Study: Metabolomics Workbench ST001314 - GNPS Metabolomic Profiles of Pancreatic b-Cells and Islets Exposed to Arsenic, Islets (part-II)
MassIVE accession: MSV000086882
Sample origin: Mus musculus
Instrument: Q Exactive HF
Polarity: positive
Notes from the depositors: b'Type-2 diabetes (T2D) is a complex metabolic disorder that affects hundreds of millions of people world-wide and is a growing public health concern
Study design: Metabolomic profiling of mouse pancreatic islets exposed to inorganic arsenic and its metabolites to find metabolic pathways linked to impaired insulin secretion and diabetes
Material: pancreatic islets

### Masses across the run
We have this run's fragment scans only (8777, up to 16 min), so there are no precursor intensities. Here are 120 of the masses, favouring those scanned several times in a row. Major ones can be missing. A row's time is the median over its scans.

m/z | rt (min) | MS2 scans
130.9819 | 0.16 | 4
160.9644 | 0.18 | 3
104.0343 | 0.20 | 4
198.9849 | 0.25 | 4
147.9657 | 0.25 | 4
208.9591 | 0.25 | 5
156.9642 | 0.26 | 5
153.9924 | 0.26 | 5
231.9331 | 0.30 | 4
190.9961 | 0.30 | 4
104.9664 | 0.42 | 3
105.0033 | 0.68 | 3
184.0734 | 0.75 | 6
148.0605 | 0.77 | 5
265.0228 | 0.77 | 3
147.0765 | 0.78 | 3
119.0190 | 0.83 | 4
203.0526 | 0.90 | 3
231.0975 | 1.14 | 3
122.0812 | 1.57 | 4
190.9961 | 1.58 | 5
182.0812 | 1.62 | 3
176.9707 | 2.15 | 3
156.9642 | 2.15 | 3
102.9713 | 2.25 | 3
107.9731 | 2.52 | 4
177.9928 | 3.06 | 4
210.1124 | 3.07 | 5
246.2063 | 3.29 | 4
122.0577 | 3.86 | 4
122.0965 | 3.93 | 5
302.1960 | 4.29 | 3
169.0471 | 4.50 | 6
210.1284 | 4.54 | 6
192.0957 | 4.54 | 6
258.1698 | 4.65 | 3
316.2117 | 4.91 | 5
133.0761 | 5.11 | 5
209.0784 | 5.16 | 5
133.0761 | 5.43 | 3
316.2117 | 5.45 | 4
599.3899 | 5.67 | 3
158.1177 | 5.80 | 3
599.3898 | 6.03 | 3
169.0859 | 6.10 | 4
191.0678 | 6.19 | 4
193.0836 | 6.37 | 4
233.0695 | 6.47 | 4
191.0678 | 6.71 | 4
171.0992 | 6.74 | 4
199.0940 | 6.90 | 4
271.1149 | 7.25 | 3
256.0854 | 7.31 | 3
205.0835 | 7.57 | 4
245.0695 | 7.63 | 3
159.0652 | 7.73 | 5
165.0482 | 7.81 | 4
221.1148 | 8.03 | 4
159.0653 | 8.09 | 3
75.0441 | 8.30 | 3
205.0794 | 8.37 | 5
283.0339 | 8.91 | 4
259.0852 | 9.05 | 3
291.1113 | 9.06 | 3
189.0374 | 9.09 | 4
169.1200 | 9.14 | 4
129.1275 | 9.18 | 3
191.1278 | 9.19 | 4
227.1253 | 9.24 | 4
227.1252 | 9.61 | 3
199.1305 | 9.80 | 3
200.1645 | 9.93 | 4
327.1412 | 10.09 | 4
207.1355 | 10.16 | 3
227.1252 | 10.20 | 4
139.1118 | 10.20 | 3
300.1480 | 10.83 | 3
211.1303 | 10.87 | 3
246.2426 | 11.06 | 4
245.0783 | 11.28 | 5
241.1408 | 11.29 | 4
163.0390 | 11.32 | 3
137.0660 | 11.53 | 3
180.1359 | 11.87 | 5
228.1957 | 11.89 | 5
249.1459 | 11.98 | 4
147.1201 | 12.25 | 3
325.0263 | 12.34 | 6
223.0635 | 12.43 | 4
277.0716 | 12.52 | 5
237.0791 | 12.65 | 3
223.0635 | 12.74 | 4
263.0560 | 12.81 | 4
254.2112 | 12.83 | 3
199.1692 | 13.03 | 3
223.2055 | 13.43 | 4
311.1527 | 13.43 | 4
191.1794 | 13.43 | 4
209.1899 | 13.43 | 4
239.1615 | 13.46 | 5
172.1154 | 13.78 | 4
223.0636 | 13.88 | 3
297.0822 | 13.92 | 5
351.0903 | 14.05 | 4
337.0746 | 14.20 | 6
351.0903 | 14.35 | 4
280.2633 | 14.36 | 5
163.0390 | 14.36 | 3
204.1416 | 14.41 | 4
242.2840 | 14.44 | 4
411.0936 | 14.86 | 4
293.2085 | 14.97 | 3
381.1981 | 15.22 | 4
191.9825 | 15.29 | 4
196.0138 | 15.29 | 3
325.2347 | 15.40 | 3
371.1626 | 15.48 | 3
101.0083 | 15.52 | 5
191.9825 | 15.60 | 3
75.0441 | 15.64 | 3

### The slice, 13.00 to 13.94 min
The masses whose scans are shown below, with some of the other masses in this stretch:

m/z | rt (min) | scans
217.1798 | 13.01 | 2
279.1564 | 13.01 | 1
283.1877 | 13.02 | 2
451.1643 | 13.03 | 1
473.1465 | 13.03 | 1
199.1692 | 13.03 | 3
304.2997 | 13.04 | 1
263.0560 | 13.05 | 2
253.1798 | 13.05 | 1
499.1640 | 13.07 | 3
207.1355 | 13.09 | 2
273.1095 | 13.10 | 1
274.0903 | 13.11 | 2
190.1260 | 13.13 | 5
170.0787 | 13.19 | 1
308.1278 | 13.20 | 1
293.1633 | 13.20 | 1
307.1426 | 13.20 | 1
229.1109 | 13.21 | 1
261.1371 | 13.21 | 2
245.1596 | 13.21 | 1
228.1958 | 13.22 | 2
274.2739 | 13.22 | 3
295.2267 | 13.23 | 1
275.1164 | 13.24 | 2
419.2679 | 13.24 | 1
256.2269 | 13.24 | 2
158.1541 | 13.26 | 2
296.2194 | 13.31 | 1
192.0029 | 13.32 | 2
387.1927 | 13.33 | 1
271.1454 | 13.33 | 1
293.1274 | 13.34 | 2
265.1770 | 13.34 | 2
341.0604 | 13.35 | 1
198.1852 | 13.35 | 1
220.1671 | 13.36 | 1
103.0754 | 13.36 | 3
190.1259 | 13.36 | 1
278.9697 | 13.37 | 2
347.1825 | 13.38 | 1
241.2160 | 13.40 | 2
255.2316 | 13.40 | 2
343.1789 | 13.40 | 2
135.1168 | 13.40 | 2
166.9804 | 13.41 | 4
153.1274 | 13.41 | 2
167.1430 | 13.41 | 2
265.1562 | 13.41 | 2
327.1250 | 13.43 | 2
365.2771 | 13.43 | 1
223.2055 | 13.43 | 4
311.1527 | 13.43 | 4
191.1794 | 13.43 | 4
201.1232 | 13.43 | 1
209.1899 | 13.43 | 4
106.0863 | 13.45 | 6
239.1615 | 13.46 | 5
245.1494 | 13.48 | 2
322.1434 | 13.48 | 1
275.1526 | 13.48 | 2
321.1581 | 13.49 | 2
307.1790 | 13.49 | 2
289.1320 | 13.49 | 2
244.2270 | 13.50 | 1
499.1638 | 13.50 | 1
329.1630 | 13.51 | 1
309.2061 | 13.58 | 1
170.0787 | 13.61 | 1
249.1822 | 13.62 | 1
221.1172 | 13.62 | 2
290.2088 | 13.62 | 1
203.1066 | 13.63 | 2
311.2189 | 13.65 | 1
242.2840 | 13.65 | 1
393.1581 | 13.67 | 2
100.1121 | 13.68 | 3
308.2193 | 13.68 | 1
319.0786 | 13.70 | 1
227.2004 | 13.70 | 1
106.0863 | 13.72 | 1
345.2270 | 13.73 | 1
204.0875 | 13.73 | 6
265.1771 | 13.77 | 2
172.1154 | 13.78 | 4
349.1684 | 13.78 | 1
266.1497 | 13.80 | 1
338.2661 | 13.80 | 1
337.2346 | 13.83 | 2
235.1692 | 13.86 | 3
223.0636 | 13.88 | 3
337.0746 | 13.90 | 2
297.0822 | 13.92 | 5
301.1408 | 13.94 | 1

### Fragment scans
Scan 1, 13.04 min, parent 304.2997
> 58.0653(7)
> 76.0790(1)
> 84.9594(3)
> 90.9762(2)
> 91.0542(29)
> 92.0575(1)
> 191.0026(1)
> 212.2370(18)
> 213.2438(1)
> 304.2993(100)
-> [M]+ of C21H38N: Benzododecinium, CCCCCCCCCCCC[N+](C)(C)Cc1ccccc1, or an isomer much like it. Class: Benzene and substituted derivatives.
Assigned peaks:
304.2993 C21H38N+ (precursor)
212.2370 C14H30N+ loss of C7H8
91.0542 C7H7+
58.0653 C3H8N+

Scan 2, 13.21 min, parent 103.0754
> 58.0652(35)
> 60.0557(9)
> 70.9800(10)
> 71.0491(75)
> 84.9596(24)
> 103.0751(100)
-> Ion C5H11O2+, likely [M+H]+ of C5H10O2; structure open.

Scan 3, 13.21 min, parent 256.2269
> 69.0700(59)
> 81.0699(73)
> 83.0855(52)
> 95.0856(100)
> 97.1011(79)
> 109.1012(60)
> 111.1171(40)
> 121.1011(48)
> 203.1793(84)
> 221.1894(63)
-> Ion formula C15H30NO2+; adduct and structure open.
Assigned peaks:
221.1894 C15H25O+ loss of H2O + NH3
203.1793 C15H23+ loss of 2 H2O + NH3
121.1011 C9H13+
111.1171 C8H15+ loss of C7H15NO2
109.1012 C8H13+ loss of C7H17NO2
97.1011 C7H13+ loss of C8H17NO2
95.0856 C7H11+ loss of C8H19NO2
83.0855 C6H11+ loss of C9H19NO2
81.0699 C6H9+ loss of C9H21NO2
69.0700 C5H9+ loss of C10H21NO2

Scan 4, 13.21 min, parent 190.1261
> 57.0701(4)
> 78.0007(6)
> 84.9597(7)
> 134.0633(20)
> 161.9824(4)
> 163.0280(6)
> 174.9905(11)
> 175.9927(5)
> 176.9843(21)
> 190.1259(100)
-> Best ion formula, uncertain: C9H20NOS+.

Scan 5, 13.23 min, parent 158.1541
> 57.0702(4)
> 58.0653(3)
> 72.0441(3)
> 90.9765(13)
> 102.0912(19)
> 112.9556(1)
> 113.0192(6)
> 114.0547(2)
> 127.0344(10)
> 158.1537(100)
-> Best ion formula, uncertain: C9H20NO+.

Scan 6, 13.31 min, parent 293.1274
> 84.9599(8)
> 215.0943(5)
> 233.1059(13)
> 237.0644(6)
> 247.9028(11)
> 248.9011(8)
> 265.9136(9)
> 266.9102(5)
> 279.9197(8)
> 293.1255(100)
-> Neutral losses: C4H8 to 237.0644, C2H4O2 to 233.1059. Formula: undetermined. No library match.

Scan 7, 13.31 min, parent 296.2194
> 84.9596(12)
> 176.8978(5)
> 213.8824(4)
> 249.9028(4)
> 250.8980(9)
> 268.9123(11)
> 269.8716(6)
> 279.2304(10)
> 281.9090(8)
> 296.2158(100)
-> Formula: undetermined. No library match.

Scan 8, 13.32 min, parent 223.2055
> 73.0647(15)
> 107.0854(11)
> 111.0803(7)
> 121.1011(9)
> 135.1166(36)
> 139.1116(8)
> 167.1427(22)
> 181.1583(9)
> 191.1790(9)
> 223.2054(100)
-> Ion formula C15H27O+; adduct and structure open.
Assigned peaks:
223.2054 C15H27O+ (precursor)
191.1790 C14H23+ loss of CH4O
181.1583 C12H21O+ loss of C3H6
167.1427 C11H19O+ loss of C4H8
139.1116 C9H15O+ loss of C6H12
135.1166 C10H15+ loss of C5H12O
121.1011 C9H13+ loss of C6H14O
111.0803 C7H11O+ loss of C8H16
107.0854 C8H11+ loss of C7H16O
73.0647 C4H9O+ loss of C11H18

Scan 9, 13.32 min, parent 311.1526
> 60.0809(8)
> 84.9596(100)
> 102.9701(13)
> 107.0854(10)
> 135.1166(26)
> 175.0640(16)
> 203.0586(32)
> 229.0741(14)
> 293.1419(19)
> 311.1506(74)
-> Neutral losses: H2O to 293.1419. Formula: undetermined. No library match.

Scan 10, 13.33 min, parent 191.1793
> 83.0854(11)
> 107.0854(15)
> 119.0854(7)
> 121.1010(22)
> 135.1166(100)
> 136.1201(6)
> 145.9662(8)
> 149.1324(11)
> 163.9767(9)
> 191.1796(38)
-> Ion formula C14H23+; adduct and structure open.
Ranked candidates for C14H24O [M+H-H2O]+:
CC(C)=CC1(O)C2(C)CCC(C2)C1(C)C 0.04
2-methyl-4-(2,6,6-trimethylcyclohexen-1-yl)but-3-en-2-ol, CC1=C(C=CC(C)(C)O)C(C)(C)CCC1 0.04
1,2,3,3,5,6-hexamethylbicyclo[2.2.2]oct-5-en-2-ol, CC1=C(C)C2(C)CCC1C(C)(C)C2(C)O 0.03
other 0.89
Assigned peaks:
191.1796 C14H23+ (precursor)
149.1324 C11H17+ loss of C3H6
135.1166 C10H15+ loss of C4H8
121.1010 C9H13+ loss of C5H10
119.0854 C9H11+ loss of C5H12
107.0854 C8H11+ loss of C6H12
83.0854 C6H11+ loss of C8H12

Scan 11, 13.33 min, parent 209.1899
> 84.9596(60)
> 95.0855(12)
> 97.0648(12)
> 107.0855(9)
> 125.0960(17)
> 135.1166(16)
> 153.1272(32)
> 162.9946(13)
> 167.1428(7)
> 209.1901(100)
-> Ion formula C14H25O+; adduct and structure open. A better scan would help confirm this.
Ranked candidates for C14H26O2 [M+H-H2O]+:
2,4,7,9-Tetramethyl-5-decyne-4,7-diol, CC(C)CC(C)(O)C#CC(C)(O)CC(C)C 0.26
other 0.74
Assigned peaks:
209.1901 C14H25O+ (precursor)
167.1428 C11H19O+ loss of C3H6
153.1272 C10H17O+ loss of C4H8
135.1166 C10H15+ loss of C4H10O
125.0960 C8H13O+ loss of C6H12
107.0855 C8H11+ loss of C6H14O
97.0648 C6H9O+ loss of C8H16
95.0855 C7H11+ loss of C7H14O

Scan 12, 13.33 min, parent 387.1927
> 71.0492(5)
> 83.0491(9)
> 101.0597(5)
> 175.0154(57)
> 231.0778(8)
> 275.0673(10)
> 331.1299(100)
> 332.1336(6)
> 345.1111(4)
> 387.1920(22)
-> Best ion formula, uncertain: C21H27N2O5+.

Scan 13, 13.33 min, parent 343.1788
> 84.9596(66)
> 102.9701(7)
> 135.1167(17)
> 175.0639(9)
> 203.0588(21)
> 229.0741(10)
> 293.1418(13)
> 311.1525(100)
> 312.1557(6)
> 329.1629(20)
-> Neutral losses: CH4O to 311.1525. Formula: undetermined. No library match.

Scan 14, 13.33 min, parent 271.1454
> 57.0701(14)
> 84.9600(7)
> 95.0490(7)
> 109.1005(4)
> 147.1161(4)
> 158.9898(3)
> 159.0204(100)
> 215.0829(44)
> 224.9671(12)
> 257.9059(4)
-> Ion C14H24O3P+, likely [M+H]+ of C14H23O3P; structure open. Class: Benzene and substituted derivatives.
Ranked candidates for C14H23O3P [M+H]+:
(2,4-ditert-butylphenyl) dihydrogen phosphite, CC(C)(C)c1ccc(OP(O)O)c(C(C)(C)C)c1 0.36
other 0.64
Assigned peaks:
215.0829 C10H16O3P+ loss of C4H8
159.0204 C6H8O3P+ loss of C8H16
57.0701 C4H9+

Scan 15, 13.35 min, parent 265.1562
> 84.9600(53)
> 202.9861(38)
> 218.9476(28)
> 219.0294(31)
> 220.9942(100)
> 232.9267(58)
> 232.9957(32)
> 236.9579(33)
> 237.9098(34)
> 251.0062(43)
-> Best ion formula, uncertain: C14H26KO2+. This ion alone may not settle the call.

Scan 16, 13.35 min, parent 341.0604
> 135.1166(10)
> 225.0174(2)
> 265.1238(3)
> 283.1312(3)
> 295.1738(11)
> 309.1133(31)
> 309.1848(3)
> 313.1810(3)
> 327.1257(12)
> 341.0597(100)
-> Ion formula C20H14NaO2S+; adduct and structure open. This ion alone may not settle the call.

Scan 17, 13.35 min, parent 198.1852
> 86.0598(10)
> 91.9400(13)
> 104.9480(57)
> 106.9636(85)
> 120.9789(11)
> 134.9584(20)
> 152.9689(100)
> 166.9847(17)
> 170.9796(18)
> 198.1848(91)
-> Likely inorganic or metal-containing ion.

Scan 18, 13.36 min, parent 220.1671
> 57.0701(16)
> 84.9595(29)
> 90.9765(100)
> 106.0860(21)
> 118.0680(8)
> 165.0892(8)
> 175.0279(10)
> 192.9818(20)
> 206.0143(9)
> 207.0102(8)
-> Formula: undetermined. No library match.

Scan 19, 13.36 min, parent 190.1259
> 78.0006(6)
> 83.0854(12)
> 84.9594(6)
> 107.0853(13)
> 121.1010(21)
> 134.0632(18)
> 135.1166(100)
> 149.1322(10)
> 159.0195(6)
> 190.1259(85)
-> Best ion formula, uncertain: C9H20NOS+.

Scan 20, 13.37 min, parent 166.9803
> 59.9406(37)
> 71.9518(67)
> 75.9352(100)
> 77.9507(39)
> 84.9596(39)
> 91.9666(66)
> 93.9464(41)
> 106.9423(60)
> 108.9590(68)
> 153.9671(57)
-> Likely inorganic or metal-containing ion.

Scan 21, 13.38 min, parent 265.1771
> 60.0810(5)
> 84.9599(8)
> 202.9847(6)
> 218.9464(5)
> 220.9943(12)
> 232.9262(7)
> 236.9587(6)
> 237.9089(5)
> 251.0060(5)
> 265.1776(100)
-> Formula: undetermined. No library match.

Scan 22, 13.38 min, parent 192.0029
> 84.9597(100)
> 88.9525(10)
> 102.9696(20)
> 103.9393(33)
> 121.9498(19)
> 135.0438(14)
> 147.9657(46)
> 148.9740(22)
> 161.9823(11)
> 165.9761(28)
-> Likely inorganic or metal-containing ion.

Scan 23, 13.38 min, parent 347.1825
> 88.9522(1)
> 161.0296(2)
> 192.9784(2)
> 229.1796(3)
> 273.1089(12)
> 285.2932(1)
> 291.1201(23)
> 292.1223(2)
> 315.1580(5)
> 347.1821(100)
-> Ion C18H28NaO5+, likely [M+Na]+ of C18H28O5; structure open.
Assigned peaks:
347.1821 C18H28NaO5+ (precursor)
291.1201 C14H20NaO5+ loss of C4H8
273.1089 C14H18NaO4+ loss of C4H10O
229.1796 C13H25O3+ loss of C5H3NaO2

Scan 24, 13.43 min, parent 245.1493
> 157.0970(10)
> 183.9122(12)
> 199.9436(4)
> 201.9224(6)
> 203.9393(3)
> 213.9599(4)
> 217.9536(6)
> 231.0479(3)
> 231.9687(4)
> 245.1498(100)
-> Formula: undetermined. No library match.

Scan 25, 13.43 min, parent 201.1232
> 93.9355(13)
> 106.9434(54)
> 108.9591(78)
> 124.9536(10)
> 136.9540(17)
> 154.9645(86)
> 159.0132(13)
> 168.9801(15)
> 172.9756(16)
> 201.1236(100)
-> Likely inorganic or metal-containing ion.

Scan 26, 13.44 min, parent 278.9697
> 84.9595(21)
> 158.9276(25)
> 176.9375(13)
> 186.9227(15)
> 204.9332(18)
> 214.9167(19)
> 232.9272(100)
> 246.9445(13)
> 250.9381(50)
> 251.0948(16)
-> Likely inorganic or metal-containing ion.

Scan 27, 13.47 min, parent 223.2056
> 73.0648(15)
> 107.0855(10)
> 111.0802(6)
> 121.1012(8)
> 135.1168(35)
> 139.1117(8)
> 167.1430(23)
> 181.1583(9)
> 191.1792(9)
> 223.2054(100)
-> Ion formula C15H27O+; adduct and structure open.
Assigned peaks:
223.2054 C15H27O+ (precursor)
191.1792 C14H23+ loss of CH4O
181.1583 C12H21O+ loss of C3H6
167.1430 C11H19O+ loss of C4H8
139.1117 C9H15O+ loss of C6H12
135.1168 C10H15+ loss of C5H12O
121.1012 C9H13+ loss of C6H14O
111.0802 C7H11O+ loss of C8H16
107.0855 C8H11+ loss of C7H16O
73.0648 C4H9O+ loss of C11H18

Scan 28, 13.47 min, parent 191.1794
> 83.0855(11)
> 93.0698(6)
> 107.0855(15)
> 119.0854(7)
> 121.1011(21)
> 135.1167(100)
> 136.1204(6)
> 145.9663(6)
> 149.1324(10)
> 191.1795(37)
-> Ion formula C14H23+; adduct and structure open.
Assigned peaks:
191.1795 C14H23+ (precursor)
149.1324 C11H17+ loss of C3H6
135.1167 C10H15+ loss of C4H8
121.1011 C9H13+ loss of C5H10
119.0854 C9H11+ loss of C5H12
107.0855 C8H11+ loss of C6H12
93.0698 C7H9+ loss of C7H14
83.0855 C6H11+ loss of C8H12

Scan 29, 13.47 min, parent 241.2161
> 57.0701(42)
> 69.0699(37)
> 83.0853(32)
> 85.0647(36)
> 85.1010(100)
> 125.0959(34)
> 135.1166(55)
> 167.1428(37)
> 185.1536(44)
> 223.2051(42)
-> Ion C15H29O2+, likely [M+H]+ of C15H28O2; structure open.
Assigned peaks:
223.2051 C15H27O+ loss of H2O
185.1536 C11H21O2+ loss of C4H8
167.1428 C11H19O+ loss of C4H10O
125.0959 C8H13O+ loss of C7H16O
85.1010 C6H13+ loss of C9H16O2
85.0647 C5H9O+ loss of C10H20O
83.0853 C6H11+ loss of C9H18O2
69.0699 C5H9+ loss of C10H20O2
57.0701 C4H9+ loss of C11H20O2

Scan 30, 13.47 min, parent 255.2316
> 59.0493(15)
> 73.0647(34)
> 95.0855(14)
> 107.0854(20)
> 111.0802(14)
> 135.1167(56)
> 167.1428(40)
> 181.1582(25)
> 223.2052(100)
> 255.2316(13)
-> Ion formula C16H31O2+; adduct and structure open.
Assigned peaks:
255.2316 C16H31O2+ (precursor)
223.2052 C15H27O+ loss of CH4O
181.1582 C12H21O+ loss of C4H10O
167.1428 C11H19O+ loss of C5H12O
135.1167 C10H15+
111.0802 C7H11O+ loss of C9H20O
107.0854 C8H11+
95.0855 C7H11+ loss of C9H20O2
73.0647 C4H9O+ loss of C12H22O
59.0493 C3H7O+ loss of C13H24O

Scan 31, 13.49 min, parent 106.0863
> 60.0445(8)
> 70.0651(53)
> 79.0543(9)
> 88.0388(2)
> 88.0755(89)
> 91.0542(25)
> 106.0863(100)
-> Ion formula C4H12NO2+; adduct and structure open. Class: Organonitrogen compounds. Possibly formed in the source.
Assigned peaks:
106.0863 C4H12NO2+ (precursor)
88.0755 C4H10NO+ loss of H2O
70.0651 C4H8N+ loss of 2 H2O
60.0445 C2H6NO+ loss of C2H6O

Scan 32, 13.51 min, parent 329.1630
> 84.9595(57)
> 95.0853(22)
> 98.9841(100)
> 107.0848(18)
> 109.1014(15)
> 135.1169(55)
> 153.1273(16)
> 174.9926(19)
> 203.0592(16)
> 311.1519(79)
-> Neutral losses: H2O to 311.1519. Formula: undetermined. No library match.

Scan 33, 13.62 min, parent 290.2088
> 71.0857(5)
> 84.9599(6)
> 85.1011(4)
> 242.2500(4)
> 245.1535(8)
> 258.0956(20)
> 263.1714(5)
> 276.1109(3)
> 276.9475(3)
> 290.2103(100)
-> Formula: undetermined. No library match.

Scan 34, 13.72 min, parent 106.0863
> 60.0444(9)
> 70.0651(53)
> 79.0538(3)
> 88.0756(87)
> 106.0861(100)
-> Diethanolamine, OCCNCCO; C4H11NO2, [M+H]+. No standard was run. Class: Organonitrogen compounds.
Ranked candidates for C4H11NO2 [M+H]+:
Diethanolamine, OCCNCCO 0.92
other 0.08
Assigned peaks:
106.0861 C4H12NO2+ (precursor)
88.0756 C4H10NO+ loss of H2O
70.0651 C4H8N+ loss of 2 H2O
60.0444 C2H6NO+ loss of C2H6O

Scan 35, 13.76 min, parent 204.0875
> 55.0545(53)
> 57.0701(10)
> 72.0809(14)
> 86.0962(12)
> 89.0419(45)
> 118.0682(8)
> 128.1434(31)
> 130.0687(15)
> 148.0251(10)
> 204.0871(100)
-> Ion formula C9H18NS2+; adduct and structure open.
Assigned peaks:
204.0871 C9H18NS2+ (precursor)
148.0251 C5H10NS2+ loss of C4H8
130.0687 C6H12NS+ loss of C3H6S
128.1434 C8H18N+ loss of CS2
118.0682 C5H12NS+ loss of C4H6S
89.0419 C4H9S+ loss of C5H9NS
86.0962 C5H12N+ loss of C4H6S2
72.0809 C4H10N+ loss of C5H8S2
57.0701 C4H9+ loss of C5H9NS2
55.0545 C4H7+ loss of C5H11NS2

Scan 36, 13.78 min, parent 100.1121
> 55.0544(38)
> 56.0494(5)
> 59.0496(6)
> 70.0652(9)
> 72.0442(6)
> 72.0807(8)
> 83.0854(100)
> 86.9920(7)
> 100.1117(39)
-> Ion formula C6H14N+; adduct and structure open. Class: Organonitrogen compounds.
Assigned peaks:
100.1117 C6H14N+ (precursor)
83.0854 C6H11+ loss of NH3
72.0807 C4H10N+ loss of C2H4
70.0652 C4H8N+ loss of C2H6
56.0494 C3H6N+ loss of C3H8
55.0544 C4H7+ loss of C2H7N

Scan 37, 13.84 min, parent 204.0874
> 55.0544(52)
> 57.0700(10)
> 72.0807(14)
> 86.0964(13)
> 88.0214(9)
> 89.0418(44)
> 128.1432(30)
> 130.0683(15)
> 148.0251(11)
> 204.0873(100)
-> Ion formula C9H18NS2+; adduct and structure open.
Assigned peaks:
204.0873 C9H18NS2+ (precursor)
148.0251 C5H10NS2+ loss of C4H8
130.0683 C6H12NS+ loss of C3H6S
128.1432 C8H18N+ loss of CS2
89.0418 C4H9S+ loss of C5H9NS
88.0214 C3H6NS+ loss of C6H12S
86.0964 C5H12N+ loss of C4H6S2
72.0807 C4H10N+ loss of C5H8S2
57.0700 C4H9+ loss of C5H9NS2
55.0544 C4H7+ loss of C5H11NS2

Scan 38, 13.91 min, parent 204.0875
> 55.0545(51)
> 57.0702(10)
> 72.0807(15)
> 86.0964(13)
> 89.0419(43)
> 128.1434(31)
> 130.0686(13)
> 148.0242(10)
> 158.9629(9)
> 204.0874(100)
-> Ion formula C9H18NS2+; adduct and structure open.
Assigned peaks:
204.0874 C9H18NS2+ (precursor)
148.0242 C5H10NS2+ loss of C4H8
130.0686 C6H12NS+ loss of C3H6S
128.1434 C8H18N+ loss of CS2
89.0419 C4H9S+ loss of C5H9NS
86.0964 C5H12N+ loss of C4H6S2
72.0807 C4H10N+ loss of C5H8S2
57.0702 C4H9+ loss of C5H9NS2
55.0545 C4H7+ loss of C5H11NS2

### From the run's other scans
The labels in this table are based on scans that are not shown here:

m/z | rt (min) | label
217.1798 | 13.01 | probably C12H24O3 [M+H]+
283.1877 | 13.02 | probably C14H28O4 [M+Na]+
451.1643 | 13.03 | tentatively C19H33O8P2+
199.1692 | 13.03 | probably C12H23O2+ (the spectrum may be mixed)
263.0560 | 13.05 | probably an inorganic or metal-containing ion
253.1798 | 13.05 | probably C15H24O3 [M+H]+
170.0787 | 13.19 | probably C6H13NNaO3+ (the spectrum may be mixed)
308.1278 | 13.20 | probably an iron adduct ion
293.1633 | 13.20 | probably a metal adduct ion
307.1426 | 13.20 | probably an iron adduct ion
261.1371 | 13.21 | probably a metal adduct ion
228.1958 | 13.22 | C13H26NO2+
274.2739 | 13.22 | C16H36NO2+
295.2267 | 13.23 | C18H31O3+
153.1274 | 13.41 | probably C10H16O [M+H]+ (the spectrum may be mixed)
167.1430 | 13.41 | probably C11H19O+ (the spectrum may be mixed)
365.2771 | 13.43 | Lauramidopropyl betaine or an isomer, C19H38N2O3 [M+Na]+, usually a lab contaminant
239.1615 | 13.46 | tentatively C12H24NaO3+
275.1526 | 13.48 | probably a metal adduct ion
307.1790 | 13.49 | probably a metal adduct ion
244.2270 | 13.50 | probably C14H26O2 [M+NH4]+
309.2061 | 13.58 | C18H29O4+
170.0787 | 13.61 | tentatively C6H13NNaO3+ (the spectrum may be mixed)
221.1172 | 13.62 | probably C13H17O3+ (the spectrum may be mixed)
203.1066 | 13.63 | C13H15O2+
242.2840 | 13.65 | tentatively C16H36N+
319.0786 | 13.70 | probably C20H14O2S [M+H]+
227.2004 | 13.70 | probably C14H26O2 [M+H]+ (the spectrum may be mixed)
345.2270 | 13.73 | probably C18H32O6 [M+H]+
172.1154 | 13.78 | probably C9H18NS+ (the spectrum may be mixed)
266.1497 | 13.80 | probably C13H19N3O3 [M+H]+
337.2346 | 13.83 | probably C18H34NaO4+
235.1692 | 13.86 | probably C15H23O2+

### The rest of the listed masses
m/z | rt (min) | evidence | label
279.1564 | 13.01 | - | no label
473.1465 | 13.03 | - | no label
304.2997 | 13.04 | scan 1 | Benzododecinium or an isomer, C21H38N [M]+, usually a lab contaminant
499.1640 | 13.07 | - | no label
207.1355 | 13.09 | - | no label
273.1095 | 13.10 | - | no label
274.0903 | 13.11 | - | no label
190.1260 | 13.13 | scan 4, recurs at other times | tentatively C9H20NOS+ (perhaps background, or a peak's tail)
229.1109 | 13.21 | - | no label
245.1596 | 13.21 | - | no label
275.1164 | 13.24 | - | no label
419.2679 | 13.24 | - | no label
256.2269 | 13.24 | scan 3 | C15H30NO2+
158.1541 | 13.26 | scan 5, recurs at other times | tentatively C9H20NO+ (perhaps background, or a peak's tail)
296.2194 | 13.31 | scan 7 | no label
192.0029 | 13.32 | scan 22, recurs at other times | probably an inorganic or metal-containing ion (perhaps background, or a peak's tail)
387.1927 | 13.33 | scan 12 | tentatively C21H27N2O5+
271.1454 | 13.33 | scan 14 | probably C14H23O3P [M+H]+
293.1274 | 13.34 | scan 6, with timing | probably [M+Na]+ of the molecule that gives 271.1454 (C14H23O3P)
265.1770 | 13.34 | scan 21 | no label
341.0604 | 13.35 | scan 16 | probably C20H14NaO2S+
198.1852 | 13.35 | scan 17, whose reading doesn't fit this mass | no label
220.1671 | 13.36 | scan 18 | no label
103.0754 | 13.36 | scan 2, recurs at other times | probably C5H10O2 [M+H]+ (perhaps background, or a peak's tail)
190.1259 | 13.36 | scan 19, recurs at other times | tentatively C9H20NOS+ (perhaps background, or a peak's tail)
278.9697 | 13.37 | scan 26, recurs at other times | probably an inorganic or metal-containing ion (perhaps background, or a peak's tail)
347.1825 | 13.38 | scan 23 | probably C18H28O5 [M+Na]+
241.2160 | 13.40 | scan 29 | probably C15H28O2 [M+H]+
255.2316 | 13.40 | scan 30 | C16H31O2+
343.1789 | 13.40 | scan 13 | no label
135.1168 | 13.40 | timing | probably [M+H-H2O]+ of the molecule that gives 153.1274 (C10H16O)
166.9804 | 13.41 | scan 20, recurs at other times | probably an inorganic or metal-containing ion (perhaps background, or a peak's tail)
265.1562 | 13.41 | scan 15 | tentatively C14H26KO2+
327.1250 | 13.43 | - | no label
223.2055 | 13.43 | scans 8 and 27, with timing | probably [M+H-H2O]+ of the molecule that gives 241.2160 (C15H28O2)
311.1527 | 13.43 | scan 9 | no label
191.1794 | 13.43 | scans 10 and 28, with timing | probably [M+H-2H2O]+ of the molecule that gives 244.2270 (C14H26O2)
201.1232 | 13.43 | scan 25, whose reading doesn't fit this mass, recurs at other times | no label (perhaps background, or a peak's tail)
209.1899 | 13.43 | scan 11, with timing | probably [M+H-H2O]+ of the molecule that gives 244.2270 (C14H26O2)
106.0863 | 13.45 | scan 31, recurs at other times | C4H12NO2+ (perhaps background, or a peak's tail)
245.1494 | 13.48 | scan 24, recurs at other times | no label (perhaps background, or a peak's tail)
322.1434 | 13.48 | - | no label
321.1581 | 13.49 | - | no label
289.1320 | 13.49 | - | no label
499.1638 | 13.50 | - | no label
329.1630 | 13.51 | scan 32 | no label
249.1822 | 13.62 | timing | probably [M+Na]+ of the molecule that gives 227.2004 (C14H26O2)
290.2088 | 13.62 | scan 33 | no label
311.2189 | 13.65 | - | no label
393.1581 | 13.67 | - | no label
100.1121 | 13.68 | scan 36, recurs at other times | C6H14N+ (perhaps background, or a peak's tail)
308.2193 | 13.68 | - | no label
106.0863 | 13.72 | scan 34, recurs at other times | Diethanolamine, C4H11NO2 [M+H]+, usually a lab contaminant (perhaps background, or a peak's tail)
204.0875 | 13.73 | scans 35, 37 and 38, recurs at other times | C9H18NS2+ (perhaps background, or a peak's tail)
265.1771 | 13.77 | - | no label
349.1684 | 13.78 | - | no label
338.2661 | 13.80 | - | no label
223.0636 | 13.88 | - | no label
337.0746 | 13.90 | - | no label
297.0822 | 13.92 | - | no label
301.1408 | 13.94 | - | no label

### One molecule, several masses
- At 13.33 min, 2 masses probably come from one molecule, C14H23O3P: 271.1454 [M+H]+ and 293.1274 [M+Na]+.
- At 13.40 min, 2 masses probably come from one molecule, C15H28O2: 241.2160 [M+H]+ and 223.2055 [M+H-H2O]+.
- At 13.41 min, 2 masses probably come from one molecule, C10H16O: 153.1274 [M+H]+ and 135.1168 [M+H-H2O]+.
- At 13.50 min, 3 masses probably come from one molecule, C14H26O2: 244.2270 [M+NH4]+, 209.1899 [M+H-H2O]+ and 191.1794 [M+H-2H2O]+.
- At 13.70 min, 2 masses probably come from one molecule, C14H26O2: 227.2004 [M+H]+ and 249.1822 [M+Na]+.